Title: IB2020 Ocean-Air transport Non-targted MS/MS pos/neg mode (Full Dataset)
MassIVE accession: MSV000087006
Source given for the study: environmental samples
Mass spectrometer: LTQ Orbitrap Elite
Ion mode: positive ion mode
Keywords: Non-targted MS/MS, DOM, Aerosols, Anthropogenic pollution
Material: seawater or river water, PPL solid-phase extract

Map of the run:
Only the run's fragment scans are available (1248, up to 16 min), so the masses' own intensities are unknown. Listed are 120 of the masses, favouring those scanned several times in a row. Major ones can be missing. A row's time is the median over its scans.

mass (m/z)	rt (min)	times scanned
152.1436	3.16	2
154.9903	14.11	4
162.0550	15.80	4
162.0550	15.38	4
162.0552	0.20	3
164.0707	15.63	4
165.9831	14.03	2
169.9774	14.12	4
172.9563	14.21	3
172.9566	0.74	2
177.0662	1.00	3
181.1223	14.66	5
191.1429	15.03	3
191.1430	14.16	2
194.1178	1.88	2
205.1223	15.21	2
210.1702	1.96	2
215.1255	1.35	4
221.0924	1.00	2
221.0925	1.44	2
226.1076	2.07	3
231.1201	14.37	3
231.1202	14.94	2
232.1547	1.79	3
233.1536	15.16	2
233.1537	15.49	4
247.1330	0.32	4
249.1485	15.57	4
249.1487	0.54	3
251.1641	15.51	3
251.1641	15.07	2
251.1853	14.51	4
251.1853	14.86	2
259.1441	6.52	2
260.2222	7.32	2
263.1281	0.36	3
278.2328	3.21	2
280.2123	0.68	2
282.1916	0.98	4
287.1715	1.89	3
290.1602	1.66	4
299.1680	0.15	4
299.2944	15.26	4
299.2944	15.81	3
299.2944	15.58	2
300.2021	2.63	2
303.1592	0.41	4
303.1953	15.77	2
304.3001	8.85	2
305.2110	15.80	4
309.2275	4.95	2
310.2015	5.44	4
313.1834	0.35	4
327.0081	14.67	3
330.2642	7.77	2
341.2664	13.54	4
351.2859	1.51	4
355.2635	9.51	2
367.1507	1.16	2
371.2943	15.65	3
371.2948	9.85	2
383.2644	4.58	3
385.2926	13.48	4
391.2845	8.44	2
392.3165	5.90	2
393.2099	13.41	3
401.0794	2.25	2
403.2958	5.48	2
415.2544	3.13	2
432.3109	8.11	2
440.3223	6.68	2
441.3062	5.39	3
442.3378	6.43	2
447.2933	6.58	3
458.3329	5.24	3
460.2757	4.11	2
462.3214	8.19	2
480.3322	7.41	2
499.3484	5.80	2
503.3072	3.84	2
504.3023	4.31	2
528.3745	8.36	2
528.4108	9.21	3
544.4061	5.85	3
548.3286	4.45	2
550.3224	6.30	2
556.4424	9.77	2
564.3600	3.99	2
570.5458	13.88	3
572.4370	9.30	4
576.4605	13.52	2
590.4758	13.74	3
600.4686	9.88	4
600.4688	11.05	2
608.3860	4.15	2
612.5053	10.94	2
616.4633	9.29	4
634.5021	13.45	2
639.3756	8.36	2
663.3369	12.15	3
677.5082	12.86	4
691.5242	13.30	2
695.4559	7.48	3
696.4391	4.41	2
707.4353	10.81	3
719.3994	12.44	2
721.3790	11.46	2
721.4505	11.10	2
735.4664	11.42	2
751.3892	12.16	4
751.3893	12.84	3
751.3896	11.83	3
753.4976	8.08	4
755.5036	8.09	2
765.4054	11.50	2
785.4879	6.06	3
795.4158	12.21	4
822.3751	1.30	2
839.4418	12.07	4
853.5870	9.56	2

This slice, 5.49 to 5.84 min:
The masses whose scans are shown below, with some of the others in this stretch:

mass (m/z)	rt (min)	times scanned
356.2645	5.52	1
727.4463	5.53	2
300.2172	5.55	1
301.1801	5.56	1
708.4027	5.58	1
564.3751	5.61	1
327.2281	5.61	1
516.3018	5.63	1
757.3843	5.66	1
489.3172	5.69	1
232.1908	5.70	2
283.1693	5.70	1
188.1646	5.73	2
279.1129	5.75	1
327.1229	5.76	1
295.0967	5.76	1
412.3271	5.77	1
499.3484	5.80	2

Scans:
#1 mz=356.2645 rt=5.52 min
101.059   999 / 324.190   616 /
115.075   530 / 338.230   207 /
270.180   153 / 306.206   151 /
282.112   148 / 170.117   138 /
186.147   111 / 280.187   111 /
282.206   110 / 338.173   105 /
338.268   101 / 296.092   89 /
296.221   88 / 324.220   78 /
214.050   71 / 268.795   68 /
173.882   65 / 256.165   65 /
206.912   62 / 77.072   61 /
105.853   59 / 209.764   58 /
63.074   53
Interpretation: Tentatively CCCCOCCOCCOCCOCCOCCOCCO (C16H34O7, [M+NH4]+). Likely class: Organooxygen compounds. This scan alone may not settle the call.
Peak formulas, by exact mass:
  101.059 C5H9O2+
  115.075 C6H11O2+
  170.117 C9H16NO2+
  186.147 C10H20NO2+
Ranked candidates for C16H34O7 [M+NH4]+:
  CCCCOCCOCCOCCOCCOCCOCCO 0.65
  CC(C)COCCOCCOCCOCCOCCOCCO 0.03
  other 0.32

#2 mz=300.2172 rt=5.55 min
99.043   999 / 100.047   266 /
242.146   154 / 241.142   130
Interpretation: Neutral losses: C3H9N to 241.142. Ranked ion formulas (unconfirmed): C16H30NO4+ 0.71. Top candidate: [M+H]+ of C16H29NO4. Under C16H30NO4+: assigned product ions: 241.142 C13H21O4+, 99.043 C5H7O2+. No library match.

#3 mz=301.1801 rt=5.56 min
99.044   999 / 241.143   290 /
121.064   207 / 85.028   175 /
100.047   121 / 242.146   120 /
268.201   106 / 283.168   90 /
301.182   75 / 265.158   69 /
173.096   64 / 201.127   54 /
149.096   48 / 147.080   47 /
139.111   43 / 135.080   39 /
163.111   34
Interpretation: C19H25O3+; most likely C19H24O3 as [M+H]+. No structure assigned.
Peak formulas, by exact mass:
  85.028 C4H5O2+
  99.044 C5H7O2+
  121.064 C8H9O+
  139.111 C9H15O+
  147.080 C10H11O+
  149.096 C10H13O+
  173.096 C12H13O+
  201.127 C14H17O+
  265.158 C19H21O+ loss of 2 H2O
  283.168 C19H23O2+ loss of H2O
Ranked candidates for C19H24O3 [M+H]+:
  Testolactone, CC12CCC3C(CCC4=CC(=O)C=CC43C)C1CCC(=O)O2 0.08
  CC12C=CC(=O)C=C1CCC1C2C(O)CC2(C)C(=O)CCC12 0.04
  other 0.88

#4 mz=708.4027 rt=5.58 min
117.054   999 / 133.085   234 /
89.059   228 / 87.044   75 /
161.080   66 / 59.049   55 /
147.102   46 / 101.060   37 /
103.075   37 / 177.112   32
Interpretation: [M+NH4]+ of C30H58O17; a weak lead is COC(=O)COCCOCCOCCOCCOCCOCCOCCOCCOCCOCCOCCOCCOCC(=O)OC or something close to it. Likely class: Carboxylic acids and derivatives.
Peak formulas, by exact mass:
  59.049 C3H7O+
  87.044 C4H7O2+
  89.059 C4H9O2+
  117.054 C5H9O3+
  133.085 C6H13O3+
  147.102 C7H15O3+
  161.080 C7H13O4+
Ranked candidates for C30H58O17 [M+NH4]+:
  COC(=O)COCCOCCOCCOCCOCCOCCOCCOCCOCCOCCOCCOCCOCC(=O)OC 0.41
  O=C(O)CCOCCOCCOCCOCCOCCOCCOCCOCCOCCOCCOCCOCCOCCC(=O)O 0.30
  other 0.29

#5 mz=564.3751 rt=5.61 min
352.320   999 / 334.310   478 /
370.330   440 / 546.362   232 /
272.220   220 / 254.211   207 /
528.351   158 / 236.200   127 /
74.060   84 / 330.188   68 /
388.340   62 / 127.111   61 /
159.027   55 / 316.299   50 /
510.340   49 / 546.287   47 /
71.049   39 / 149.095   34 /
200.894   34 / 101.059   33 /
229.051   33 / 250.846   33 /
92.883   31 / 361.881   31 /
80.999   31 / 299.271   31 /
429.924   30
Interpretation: C28H54NO10+; most likely C28H53NO10 as [M+H]+. No structure assigned. Likely class: Carboxylic acids and derivatives.
Peak formulas, by exact mass:
  74.060 C3H8NO+
  127.111 C8H15O+
  159.027 C6H7O5+
  236.200 C15H26NO+
  254.211 C15H28NO2+
  272.220 C15H30NO3+
  334.310 C22H40NO+
  352.320 C22H42NO2+
  370.330 C22H44NO3+
  388.340 C22H46NO4+
  510.340 C28H48NO7+ loss of 3 H2O
  528.351 C28H50NO8+ loss of 2 H2O
  546.362 C28H52NO9+ loss of H2O
Ranked candidates for C28H53NO10 [M+H]+:
  CCCCC(C)C(O)C(CC(C)CC(O)CCCCC(O)CC(O)C(C)N)OC(=O)CC(CC(=O)O)C(=O)O 0.13
  CCCCC(C)C(OC(=O)CC(CC(=O)O)C(=O)O)C(O)CC(C)CC(O)CCCCC(O)CC(O)C(C)N 0.12
  CCCCC(C)C(O)C(CC(C)CC(O)CCCCCC(O)C(O)C(C)N)OC(=O)CC(CC(=O)O)C(=O)O 0.06
  other 0.69

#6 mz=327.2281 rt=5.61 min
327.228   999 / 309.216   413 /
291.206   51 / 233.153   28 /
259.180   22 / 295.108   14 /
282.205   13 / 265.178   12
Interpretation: Ion formula C17H31N2O4+; adduct and structure open.
Peak formulas, by exact mass:
  233.153 C15H21O2+
  259.180 C16H23N2O+
  291.206 C17H27N2O2+ loss of 2 H2O
  309.216 C17H29N2O3+ loss of H2O
  327.228 precursor

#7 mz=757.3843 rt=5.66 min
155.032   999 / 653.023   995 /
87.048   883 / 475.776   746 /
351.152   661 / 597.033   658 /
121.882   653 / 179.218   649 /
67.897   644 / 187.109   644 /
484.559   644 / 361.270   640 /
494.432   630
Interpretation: Ion formula C32H62NaO18+; adduct and structure open. This ion alone may not settle the call.

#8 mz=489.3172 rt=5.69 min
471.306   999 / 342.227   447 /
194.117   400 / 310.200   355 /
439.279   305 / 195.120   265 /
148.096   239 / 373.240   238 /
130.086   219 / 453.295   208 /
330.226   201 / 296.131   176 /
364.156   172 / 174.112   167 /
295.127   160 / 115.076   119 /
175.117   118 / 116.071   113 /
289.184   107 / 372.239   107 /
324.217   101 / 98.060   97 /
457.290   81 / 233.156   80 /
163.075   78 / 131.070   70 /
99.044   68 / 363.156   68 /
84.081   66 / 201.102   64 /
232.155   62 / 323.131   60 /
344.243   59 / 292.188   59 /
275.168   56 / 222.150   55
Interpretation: Tentative composition C24H45N2O8+.
Peak formulas, by exact mass:
  84.081 C5H10N+
  98.060 C5H8NO+
  99.044 C5H7O2+
  115.076 C6H11O2+
  116.071 C5H10NO2+
  130.086 C6H12NO2+
  131.070 C6H11O3+
  148.096 C6H14NO3+
  163.075 C10H11O2+
  174.112 C8H16NO3+
  194.117 C11H16NO2+
  201.102 C12H13N2O+
  310.200 C17H28NO4+
  330.226 C17H32NO5+
  342.227 C18H32NO5+
  344.243 C18H34NO5+
  372.239 C22H32N2O3+•
  439.279 C23H39N2O6+
  453.295 C24H41N2O6+ loss of 2 H2O
  457.290 C23H41N2O7+ loss of CH4O
  471.306 C24H43N2O7+ loss of H2O

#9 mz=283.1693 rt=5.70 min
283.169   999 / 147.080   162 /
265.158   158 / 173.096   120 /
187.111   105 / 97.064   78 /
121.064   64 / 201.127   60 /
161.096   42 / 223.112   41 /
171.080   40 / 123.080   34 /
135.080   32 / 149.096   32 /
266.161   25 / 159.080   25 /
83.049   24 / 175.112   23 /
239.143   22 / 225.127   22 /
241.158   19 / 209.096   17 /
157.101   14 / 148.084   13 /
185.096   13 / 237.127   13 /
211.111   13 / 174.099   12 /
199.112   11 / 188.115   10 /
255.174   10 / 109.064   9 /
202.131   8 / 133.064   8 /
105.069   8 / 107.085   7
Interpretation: Ion formula C19H23O2+; adduct and structure open.
Peak formulas, by exact mass:
  83.049 C5H7O+
  97.064 C6H9O+
  105.069 C8H9+
  107.085 C8H11+
  109.064 C7H9O+
  121.064 C8H9O+
  123.080 C8H11O+
  133.064 C9H9O+
  135.080 C9H11O+
  147.080 C10H11O+
  149.096 C10H13O+
  157.101 C12H13+
  159.080 C11H11O+
  161.096 C11H13O+
  171.080 C12H11O+
  173.096 C12H13O+
  175.112 C12H15O+
  185.096 C13H13O+ loss of C6H10O
  187.111 C13H15O+ loss of C6H8O
  199.112 C14H15O+ loss of C5H8O
  201.127 C14H17O+ loss of C5H6O
  209.096 C15H13O+ loss of C4H10O
  211.111 C15H15O+ loss of C4H8O
  223.112 C16H15O+ loss of C3H8O
  225.127 C16H17O+ loss of C3H6O
  237.127 C17H17O+ loss of C2H6O
  239.143 C17H19O+ loss of C2H4O
  241.158 C17H21O+ loss of C2H2O
  255.174 C18H23O+ loss of CO
  265.158 C19H21O+ loss of H2O
  283.169 precursor

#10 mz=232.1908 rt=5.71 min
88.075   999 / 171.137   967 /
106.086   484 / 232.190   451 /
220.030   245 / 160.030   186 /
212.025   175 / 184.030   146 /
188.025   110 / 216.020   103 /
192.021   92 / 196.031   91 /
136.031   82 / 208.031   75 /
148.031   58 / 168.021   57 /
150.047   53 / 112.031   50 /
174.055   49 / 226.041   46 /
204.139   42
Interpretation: C12H26NO3+; most likely C12H25NO3 as [M+H]+. No structure assigned. This scan alone may not settle the call.
Peak formulas, by exact mass:
  88.075 C4H10NO+
  106.086 C4H12NO2+
  171.137 C10H19O2+ loss of C2H7NO
  232.190 precursor
Ranked candidates for C12H25NO3 [M+H]+:
  N,N-bis(2-hydroxyethyl)octanamide, CCCCCCCC(=O)N(CCO)CCO 0.35
  other 0.65

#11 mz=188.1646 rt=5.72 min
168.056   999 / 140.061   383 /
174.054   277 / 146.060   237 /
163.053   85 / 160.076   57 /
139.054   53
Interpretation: Ion formula C10H22NO2+; adduct and structure open. This scan alone may not settle the call.

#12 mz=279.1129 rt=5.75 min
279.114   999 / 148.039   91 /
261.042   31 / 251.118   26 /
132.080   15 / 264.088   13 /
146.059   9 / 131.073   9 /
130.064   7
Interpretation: Neutral losses: CO to 251.118. Fragments with one fitting formula: 146.059 C9H8NO+, 132.080 C9H10N+, 130.064 C9H8N+. Formula: undetermined. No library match.

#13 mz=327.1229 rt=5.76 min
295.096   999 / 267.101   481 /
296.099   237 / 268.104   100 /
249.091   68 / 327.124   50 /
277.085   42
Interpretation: Ion formula C19H19O5+; adduct and structure open.
Peak formulas, by exact mass:
  249.091 C17H13O2+ loss of C2H6O3
  267.101 C17H15O3+ loss of C2H4O2
  277.085 C18H13O3+
  295.096 C18H15O4+ loss of CH4O
  327.124 precursor

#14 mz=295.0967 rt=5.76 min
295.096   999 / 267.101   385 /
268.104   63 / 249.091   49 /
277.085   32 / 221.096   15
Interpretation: Ion formula C18H15O4+; adduct and structure open.
Peak formulas, by exact mass:
  249.091 C17H13O2+ loss of CH2O2
  267.101 C17H15O3+ loss of CO
  277.085 C18H13O3+ loss of H2O
  295.096 precursor

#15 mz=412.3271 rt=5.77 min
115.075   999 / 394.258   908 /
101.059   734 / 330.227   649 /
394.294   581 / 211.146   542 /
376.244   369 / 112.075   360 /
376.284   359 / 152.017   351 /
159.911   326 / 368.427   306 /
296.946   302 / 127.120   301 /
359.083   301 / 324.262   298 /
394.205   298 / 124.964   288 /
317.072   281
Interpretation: Ion formula C20H46NO7+; adduct and structure open. This scan alone may not settle the call.

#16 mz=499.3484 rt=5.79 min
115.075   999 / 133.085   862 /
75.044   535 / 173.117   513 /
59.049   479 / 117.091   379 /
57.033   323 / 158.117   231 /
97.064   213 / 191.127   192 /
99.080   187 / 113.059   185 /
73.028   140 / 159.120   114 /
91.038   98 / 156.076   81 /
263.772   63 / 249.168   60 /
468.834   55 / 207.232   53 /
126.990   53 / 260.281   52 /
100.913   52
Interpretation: C24H51O10+; most likely C24H50O10 as [M+H]+. No structure assigned.
Peak formulas, by exact mass:
  57.033 C3H5O+
  59.049 C3H7O+
  73.028 C3H5O2+
  75.044 C3H7O2+
  91.038 C3H7O3+
  97.064 C6H9O+
  99.080 C6H11O+
  113.059 C6H9O2+
  115.075 C6H11O2+
  117.091 C6H13O2+
  133.085 C6H13O3+
  173.117 C9H17O3+
  191.127 C9H19O4+
  249.168 C12H25O5+

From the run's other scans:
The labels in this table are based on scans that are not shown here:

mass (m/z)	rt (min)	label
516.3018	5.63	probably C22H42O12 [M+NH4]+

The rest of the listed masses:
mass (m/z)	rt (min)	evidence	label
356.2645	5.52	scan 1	tentatively CCCCOCCOCCOCCOCCOCCOCCO, C16H34O7 [M+NH4]+, usually a lab contaminant
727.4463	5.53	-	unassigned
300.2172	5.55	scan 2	unassigned
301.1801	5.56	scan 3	probably C19H24O3 [M+H]+
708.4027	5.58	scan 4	tentatively COC(=O)COCCOCCOCCOCCOCCOCCOCCOCCOCCOCCOCCOCCOCC(=O)OC or an isomer, C30H58O17 [M+NH4]+, usually a lab contaminant
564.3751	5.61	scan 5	probably C28H53NO10 [M+H]+
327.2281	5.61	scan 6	C17H31N2O4+
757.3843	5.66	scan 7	probably C32H62NaO18+
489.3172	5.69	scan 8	tentatively C24H45N2O8+
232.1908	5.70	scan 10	probably C12H25NO3 [M+H]+
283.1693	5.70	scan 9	C19H23O2+
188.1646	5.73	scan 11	probably C10H22NO2+
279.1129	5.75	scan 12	unassigned
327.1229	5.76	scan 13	C19H19O5+
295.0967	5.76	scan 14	C18H15O4+
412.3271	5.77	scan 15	probably C20H46NO7+
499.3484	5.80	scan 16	probably C24H50O10 [M+H]+